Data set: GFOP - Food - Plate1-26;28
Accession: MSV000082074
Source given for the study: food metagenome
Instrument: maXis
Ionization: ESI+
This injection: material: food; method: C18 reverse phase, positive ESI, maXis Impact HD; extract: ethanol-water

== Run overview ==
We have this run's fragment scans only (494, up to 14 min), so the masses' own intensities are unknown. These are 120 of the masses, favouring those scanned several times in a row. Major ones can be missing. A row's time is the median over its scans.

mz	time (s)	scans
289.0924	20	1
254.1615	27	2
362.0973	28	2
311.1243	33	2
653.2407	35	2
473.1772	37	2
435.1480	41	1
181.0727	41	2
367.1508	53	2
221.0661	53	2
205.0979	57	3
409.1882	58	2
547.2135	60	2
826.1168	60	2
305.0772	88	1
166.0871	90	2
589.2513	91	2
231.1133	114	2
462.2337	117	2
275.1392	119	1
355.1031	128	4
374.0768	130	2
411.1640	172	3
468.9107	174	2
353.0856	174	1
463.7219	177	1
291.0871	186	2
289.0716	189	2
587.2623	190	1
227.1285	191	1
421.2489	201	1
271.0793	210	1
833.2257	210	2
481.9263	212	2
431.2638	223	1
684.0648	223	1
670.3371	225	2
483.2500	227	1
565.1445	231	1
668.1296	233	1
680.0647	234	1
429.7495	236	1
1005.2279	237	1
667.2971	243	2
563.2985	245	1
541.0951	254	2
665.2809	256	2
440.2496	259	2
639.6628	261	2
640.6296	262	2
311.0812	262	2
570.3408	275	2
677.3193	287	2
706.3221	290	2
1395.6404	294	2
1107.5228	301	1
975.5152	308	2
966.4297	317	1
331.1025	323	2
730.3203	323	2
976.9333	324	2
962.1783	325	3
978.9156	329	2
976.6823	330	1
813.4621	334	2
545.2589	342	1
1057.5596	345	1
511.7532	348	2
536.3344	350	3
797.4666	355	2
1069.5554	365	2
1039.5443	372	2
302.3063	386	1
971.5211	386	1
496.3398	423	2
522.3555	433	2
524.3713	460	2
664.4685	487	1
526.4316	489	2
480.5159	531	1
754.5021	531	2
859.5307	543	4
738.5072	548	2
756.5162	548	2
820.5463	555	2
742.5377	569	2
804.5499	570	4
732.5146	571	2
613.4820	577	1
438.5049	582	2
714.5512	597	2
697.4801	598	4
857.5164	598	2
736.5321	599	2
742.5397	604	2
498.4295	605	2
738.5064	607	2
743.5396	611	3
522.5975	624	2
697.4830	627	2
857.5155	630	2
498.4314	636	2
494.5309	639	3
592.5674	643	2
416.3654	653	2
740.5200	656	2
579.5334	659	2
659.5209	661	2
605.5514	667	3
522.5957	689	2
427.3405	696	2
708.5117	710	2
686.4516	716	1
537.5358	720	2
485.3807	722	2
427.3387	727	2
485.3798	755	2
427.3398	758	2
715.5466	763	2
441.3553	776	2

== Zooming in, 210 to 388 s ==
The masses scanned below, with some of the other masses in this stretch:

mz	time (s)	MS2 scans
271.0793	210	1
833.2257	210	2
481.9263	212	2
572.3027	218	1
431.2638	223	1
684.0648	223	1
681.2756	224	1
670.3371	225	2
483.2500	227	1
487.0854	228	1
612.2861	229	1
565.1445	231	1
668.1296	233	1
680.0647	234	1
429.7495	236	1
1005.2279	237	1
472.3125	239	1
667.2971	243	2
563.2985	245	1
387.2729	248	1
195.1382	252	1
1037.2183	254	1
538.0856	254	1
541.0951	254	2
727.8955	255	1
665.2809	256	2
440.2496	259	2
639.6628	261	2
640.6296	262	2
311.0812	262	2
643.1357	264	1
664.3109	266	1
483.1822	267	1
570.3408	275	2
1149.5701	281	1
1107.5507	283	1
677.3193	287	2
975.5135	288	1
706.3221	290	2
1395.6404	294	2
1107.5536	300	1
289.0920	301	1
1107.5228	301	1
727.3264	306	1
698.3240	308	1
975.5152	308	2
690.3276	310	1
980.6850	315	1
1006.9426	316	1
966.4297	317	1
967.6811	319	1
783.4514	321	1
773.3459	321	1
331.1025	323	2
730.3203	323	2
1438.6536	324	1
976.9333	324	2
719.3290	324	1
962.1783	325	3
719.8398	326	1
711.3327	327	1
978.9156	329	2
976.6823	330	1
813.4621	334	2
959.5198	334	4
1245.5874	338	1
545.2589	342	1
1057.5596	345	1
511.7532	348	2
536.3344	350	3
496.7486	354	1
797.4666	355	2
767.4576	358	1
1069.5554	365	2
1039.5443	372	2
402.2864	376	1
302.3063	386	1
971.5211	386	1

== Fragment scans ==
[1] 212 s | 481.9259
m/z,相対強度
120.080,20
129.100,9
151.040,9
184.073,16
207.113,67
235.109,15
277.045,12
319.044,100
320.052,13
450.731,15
No annotation.

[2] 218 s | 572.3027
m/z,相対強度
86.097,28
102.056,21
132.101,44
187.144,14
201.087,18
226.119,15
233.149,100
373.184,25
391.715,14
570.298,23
Low-mass fragments fit 102.056 C4H8NO2+, 86.097 C5H12N+.

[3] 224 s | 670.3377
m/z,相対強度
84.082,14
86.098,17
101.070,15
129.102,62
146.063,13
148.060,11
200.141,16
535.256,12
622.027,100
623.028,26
Low-mass fragments fit 86.098 C5H12N+, 84.082 C5H10N+.

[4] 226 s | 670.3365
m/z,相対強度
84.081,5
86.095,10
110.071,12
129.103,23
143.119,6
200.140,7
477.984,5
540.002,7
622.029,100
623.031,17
Low-mass fragments fit 143.119 C7H15N2O+, 129.103 C6H13N2O+, 110.071 C5H8N3+, 84.081 C5H10N+.

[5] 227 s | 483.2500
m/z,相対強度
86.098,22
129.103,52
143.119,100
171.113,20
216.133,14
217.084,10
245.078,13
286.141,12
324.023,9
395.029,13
Low-mass fragments fit 143.119 C7H15N2O+.

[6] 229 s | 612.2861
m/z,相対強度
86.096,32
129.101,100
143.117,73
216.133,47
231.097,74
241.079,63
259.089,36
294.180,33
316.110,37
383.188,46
Low-mass fragments fit 86.096 C5H12N+.

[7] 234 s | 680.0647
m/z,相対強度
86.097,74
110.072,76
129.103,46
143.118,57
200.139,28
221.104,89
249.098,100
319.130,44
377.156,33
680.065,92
Low-mass fragments fit 129.103 C6H13N2O+, 86.097 C5H12N+.

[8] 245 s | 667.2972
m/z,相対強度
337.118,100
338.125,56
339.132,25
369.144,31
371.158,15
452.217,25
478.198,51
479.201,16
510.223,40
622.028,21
C34H43N4O10+; most likely C34H42N4O10 as [M+H]+. No structure assigned. Confidence 0.95. Class: Tetrapyrroles and derivatives.
Peak assignments: 478.198 C26H28N3O6+ | 371.158 C15H23N4O7+ | 338.125 C16H20NO7+ | 337.118 C19H17N2O4+
Ranked candidates for C34H42N4O10 [M+H]+: 0.16 COC(=O)C1C(=O)c2c([nH]c(CC3NC(=O)C(C)=C3CCO)c2C)C1c1[nH]c(CC2NC(=O)C(C(O)CO)=C2C)c(C)c1CCC(=O)O (in silico) | 0.84 none of these

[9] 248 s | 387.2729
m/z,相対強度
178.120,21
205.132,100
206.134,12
The ion is C20H36N4NaO2+. Confidence 0.98.
Peak assignments: 205.132 C10H18N2NaO+

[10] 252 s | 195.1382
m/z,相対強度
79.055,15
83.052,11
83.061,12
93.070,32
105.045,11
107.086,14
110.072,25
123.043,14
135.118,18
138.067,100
Ion formula probably C12H19O2+. This spectrum alone may not be enough to confirm it.

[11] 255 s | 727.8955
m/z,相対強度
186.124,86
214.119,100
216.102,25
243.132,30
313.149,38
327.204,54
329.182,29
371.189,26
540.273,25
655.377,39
Unassigned.

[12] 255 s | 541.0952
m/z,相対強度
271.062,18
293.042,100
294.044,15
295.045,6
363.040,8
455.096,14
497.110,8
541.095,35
Likely Malonylgenistin, O=C(O)CC(=O)OCC1OC(Oc2cc(O)c3c(=O)c(-c4ccc(O)cc4)coc3c2)C(O)C(O)C1O or a close isomer (C24H22O13, [M+Na]+). Confidence 0.75.
Peak assignments: 541.095 precursor | 497.110 C23H22NaO11+ loss of CO2 | 455.096 C21H20NaO10+ loss of C3H2O3 | 293.042 C15H10NaO5+ | 271.062 C15H11O5+
Ranked candidates for C24H22O13 [M+Na]+: 0.23 Malonylgenistin, O=C(O)CC(=O)OCC1OC(Oc2cc(O)c3c(=O)c(-c4ccc(O)cc4)coc3c2)C(O)C(O)C1O | 0.16 O=C(O)CC(=O)OCC1OC(Oc2cc(O)c3c(=O)cc(-c4ccc(O)cc4)oc3c2)C(O)C(O)C1O | 0.61 none of these

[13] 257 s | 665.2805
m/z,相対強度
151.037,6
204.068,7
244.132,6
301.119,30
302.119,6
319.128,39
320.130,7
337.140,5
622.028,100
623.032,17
Ion formula probably C34H41N4O10+. Some main peaks are unassigned, so the spectrum may be mixed.

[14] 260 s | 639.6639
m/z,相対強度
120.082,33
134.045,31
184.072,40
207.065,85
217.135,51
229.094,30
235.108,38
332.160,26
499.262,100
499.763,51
Low-mass fragments fit 120.082 C8H10N+.

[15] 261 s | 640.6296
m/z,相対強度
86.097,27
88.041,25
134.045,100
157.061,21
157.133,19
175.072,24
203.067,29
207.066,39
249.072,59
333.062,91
Low-mass fragments fit 157.061 C6H9N2O3+, 86.097 C5H12N+.

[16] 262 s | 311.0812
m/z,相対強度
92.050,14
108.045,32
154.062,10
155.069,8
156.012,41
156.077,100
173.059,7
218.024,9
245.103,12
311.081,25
[M+H]+ of C12H14N4O4S, probably Sulfadimethoxine, COc1cc(NS(=O)(=O)c2ccc(N)cc2)nc(OC)n1. Confidence 0.79. Class: Benzene and substituted derivatives.
Peak assignments: 311.081 precursor | 218.024 C6H8N3O4S+ (piece *S(=O)(=O)Nc1cc(OC)nc(OC)n1) | 156.077 C6H10N3O2+ (piece *Nc1cc(OC)nc(OC)n1) | 156.012 C6H6NO2S+ (piece *S(=O)(=O)c1ccc(N)cc1) | 154.062 C6H8N3O2+ (piece *Nc1cc(OC)nc(OC)n1) | 108.045 C6H6NO+ | 92.050 C6H6N+ (piece *c1ccc(N)cc1)
Ranked candidates for C12H14N4O4S [M+H]+: 0.79 Sulfadimethoxine, COc1cc(NS(=O)(=O)c2ccc(N)cc2)nc(OC)n1 | 0.09 sulphamoprine, COc1cc(OC)nc(NS(=O)(=O)c2ccc(N)cc2)n1 | 0.05 Sulfadoxine, COc1ncnc(NS(=O)(=O)c2ccc(N)cc2)c1OC | 0.07 none of these

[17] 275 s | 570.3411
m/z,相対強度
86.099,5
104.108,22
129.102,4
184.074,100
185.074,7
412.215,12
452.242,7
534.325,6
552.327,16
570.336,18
Tentatively the lipid LPC 18:1;O3 (C26H52NO10P, [M+H]+). Confidence 0.93.
Peak assignments: 570.336 precursor | 452.242 C20H39NO8P+ | 184.074 C5H15NO4P+ | 104.108 C5H14NO+

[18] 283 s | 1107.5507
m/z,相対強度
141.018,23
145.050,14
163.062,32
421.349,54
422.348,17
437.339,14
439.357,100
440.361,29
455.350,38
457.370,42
Tentatively CC1(C)CC2C3=CCC4C5(C)CCC(OC6OC(C(=O)O)C(O)C(O)C6OC6OC(CO)C(O)C(O)C6O)C(C)(CO)C5CCC4(C)C3(C)CCC2(C)C(OC2OCC(O)C(O)C2OC2OC(CO)C(O)C(O)C2O)C1O or a related isomer (C53H86O24, [M+H]+). Confidence 0.53.
Peak assignments: 457.370 C30H49O3+ | 439.357 C30H47O2+ | 421.349 C30H45O+ | 145.050 C6H9O4+ | 141.018 C6H5O4+

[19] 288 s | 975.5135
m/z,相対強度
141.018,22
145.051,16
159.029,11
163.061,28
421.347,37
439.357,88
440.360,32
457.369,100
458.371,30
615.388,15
C48H79O20+; most likely C48H78O20 as [M+H]+. No structure assigned. Confidence 0.95.
Peak assignments: 615.388 C36H55O8+ | 457.369 C30H49O3+ | 439.357 C30H47O2+ | 421.347 C30H45O+ | 163.061 C6H11O5+ | 159.029 C6H7O5+ | 145.051 C6H9O4+

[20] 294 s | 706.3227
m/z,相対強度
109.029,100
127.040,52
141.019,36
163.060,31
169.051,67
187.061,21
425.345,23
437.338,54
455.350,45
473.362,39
Low-mass fragments fit 141.019 C6H5O4+, 127.040 C6H7O3+, 109.029 C6H5O2+.

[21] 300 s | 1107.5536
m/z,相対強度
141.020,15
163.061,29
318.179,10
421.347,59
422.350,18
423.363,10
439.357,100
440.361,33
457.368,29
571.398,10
C53H86O24, [M+H]+: CC1(C)CC2C3=CCC4C5(C)CCC(OC6OC(C(=O)O)C(O)C(O)C6OC6OC(CO)C(O)C(O)C6O)C(C)(CO)C5CCC4(C)C3(C)CCC2(C)C(OC2OCC(O)C(OC3OC(CO)C(O)C(O)C3O)C2O)C1O or an isomer (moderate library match). Class: Lipids and lipid-like molecules > Prenol lipids.
Peak assignments: 457.368 C30H49O3+ | 439.357 C30H47O2+ | 423.363 C30H47O+ | 421.347 C30H45O+ | 163.061 C6H11O5+ | 141.020 C6H5O4+

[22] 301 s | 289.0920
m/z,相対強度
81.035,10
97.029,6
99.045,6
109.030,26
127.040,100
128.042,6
The ion is C12H17O8+. Confidence 1.00.
Peak assignments: 127.040 C6H7O3+ | 99.045 C5H7O2+ | 97.029 C5H5O2+

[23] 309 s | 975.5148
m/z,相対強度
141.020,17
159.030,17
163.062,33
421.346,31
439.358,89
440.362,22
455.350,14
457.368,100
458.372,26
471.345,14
C48H79O20+; most likely C48H78O20 as [M+H]+. No structure assigned. Confidence 0.91.
Peak assignments: 457.368 C30H49O3+ | 439.358 C30H47O2+ | 421.346 C30H45O+ | 159.030 C6H7O5+ | 141.020 C6H5O4+

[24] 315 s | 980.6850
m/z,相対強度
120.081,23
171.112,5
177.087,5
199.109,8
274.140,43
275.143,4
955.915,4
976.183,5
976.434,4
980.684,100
Low-mass fragments fit 120.081 C8H10N+.

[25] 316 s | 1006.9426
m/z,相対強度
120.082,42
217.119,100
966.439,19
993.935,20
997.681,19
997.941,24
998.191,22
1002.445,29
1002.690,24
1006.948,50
Low-mass fragments fit 120.082 C8H10N+.

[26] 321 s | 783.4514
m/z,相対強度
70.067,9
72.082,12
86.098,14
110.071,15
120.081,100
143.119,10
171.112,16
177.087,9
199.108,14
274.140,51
Low-mass fragments fit 143.119 C7H15N2O+, 120.081 C8H10N+, 110.071 C5H8N3+.

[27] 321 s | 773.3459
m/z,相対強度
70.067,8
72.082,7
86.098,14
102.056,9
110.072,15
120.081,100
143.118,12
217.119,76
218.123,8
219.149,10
Low-mass fragments fit 120.081 C8H10N+, 102.056 C4H8NO2+, 86.098 C5H12N+.

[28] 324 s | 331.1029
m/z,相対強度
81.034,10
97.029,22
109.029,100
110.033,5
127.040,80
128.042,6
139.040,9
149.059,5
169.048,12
The ion is C14H19O9+. Confidence 1.00. Class: Carboxylic acids and derivatives.
Peak assignments: 139.040 C7H7O3+ | 127.040 C6H7O3+ | 109.029 C6H5O2+ | 97.029 C5H5O2+ | 81.034 C5H5O+
Ranked candidates for C14H20O10 [M+H-H2O]+: 0.18 CC(=O)OCC1OC(O)C(OC(C)=O)C(OC(C)=O)C1OC(C)=O | 0.82 none of these

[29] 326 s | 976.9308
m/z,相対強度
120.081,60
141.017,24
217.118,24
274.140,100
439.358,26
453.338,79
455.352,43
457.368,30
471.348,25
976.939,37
Low-mass fragments fit 120.081 C8H10N+.

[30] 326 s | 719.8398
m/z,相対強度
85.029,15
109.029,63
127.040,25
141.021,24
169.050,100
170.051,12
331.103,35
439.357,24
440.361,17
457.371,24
Low-mass fragments fit 127.040 C6H7O3+, 85.029 C4H5O2+.

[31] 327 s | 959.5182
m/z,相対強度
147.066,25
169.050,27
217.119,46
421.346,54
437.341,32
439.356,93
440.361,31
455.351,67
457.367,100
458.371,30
Unassigned.

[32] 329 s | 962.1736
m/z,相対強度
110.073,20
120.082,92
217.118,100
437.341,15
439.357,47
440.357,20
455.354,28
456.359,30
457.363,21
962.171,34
Low-mass fragments fit 120.082 C8H10N+.

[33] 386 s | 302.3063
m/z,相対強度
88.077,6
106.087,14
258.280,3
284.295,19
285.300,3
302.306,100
The ion is C18H40NO2+. Confidence 1.00. Class: Fatty Acyls.
Peak assignments: 302.306 precursor | 284.295 C18H38NO+ loss of H2O | 258.280 C16H36NO+ loss of C2H4O

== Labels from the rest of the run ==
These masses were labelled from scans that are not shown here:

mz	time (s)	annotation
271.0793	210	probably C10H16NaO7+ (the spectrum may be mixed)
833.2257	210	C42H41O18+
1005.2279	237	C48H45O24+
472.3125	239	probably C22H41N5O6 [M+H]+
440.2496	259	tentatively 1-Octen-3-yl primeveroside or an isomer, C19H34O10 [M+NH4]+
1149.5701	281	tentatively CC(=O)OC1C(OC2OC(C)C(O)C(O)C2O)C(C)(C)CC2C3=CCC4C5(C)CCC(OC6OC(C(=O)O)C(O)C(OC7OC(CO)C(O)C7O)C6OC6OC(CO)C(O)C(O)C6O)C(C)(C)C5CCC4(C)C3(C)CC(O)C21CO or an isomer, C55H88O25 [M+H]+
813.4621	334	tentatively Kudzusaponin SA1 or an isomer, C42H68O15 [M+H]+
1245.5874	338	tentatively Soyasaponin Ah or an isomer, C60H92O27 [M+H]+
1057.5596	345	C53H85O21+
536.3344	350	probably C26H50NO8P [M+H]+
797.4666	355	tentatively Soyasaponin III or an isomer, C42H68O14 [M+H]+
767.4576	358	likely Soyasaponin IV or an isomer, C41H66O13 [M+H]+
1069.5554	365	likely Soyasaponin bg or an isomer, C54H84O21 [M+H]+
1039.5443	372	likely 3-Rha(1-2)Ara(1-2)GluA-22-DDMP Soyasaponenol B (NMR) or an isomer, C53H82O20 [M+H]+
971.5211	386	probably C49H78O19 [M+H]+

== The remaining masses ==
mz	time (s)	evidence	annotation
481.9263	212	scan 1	unknown
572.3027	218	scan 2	unknown
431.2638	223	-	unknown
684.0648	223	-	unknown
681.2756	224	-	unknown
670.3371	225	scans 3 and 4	unknown
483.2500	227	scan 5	unknown
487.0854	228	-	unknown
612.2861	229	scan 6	unknown
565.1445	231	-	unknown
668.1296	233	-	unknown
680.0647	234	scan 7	unknown
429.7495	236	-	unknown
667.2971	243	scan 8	probably C34H42N4O10 [M+H]+
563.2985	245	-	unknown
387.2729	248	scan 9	C20H36N4NaO2+
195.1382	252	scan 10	tentatively C12H19O2+
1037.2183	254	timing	probably [2M+H]+ of the molecule that gives 541.0951 (likely Malonylgenistin or an isomer)
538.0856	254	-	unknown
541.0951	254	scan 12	likely Malonylgenistin or an isomer, C24H22O13 [M+Na]+
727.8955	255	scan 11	unknown
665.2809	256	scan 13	tentatively C34H41N4O10+ (the spectrum may be mixed)
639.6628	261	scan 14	unknown
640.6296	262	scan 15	unknown
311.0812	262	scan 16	likely Sulfadimethoxine, C12H14N4O4S [M+H]+, often an added standard
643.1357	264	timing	probably [2M+Na]+ of the molecule that gives 311.0812 (likely Sulfadimethoxine), often an added standard
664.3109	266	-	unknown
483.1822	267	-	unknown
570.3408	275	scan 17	tentatively LPC 18:1;O3, C26H52NO10P [M+H]+
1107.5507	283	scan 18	tentatively CC1(C)CC2C3=CCC4C5(C)CCC(OC6OC(C(=O)O)C(O)C(O)C6OC6OC(CO)C(O)C(O)C6O)C(C)(CO)C5CCC4(C)C3(C)CCC2(C)C(OC2OCC(O)C(O)C2OC2OC(CO)C(O)C(O)C2O)C1O or an isomer, C53H86O24 [M+H]+
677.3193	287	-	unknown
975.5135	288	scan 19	probably C48H78O20 [M+H]+
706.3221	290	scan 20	unknown
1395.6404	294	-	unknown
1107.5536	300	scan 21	tentatively CC1(C)CC2C3=CCC4C5(C)CCC(OC6OC(C(=O)O)C(O)C(O)C6OC6OC(CO)C(O)C(O)C6O)C(C)(CO)C5CCC4(C)C3(C)CCC2(C)C(OC2OCC(O)C(OC3OC(CO)C(O)C(O)C3O)C2O)C1O or an isomer, C53H86O24 [M+H]+
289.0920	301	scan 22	C12H17O8+
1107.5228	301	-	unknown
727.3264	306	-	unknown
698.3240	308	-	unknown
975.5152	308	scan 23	probably C48H78O20 [M+H]+
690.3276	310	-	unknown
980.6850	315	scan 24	unknown
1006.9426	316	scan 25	unknown
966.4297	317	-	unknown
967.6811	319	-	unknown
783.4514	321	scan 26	unknown
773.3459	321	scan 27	unknown
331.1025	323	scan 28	C14H19O9+
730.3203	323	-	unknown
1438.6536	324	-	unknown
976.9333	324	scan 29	unknown
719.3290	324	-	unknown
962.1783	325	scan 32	unknown
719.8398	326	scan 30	unknown
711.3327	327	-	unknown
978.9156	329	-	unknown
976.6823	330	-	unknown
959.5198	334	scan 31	unknown
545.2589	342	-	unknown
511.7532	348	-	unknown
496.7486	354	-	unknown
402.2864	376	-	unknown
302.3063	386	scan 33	C18H40NO2+

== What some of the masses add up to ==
- At 254 s, 2 masses probably come from one molecule, likely Malonylgenistin or an isomer (C24H22O13): 541.0951 [M+Na]+ and 1037.2183 [2M+H]+.
- At 262 s, 2 masses probably come from one molecule, likely Sulfadimethoxine (C12H14N4O4S), often an added standard: 311.0812 [M+H]+ and 643.1357 [2M+Na]+.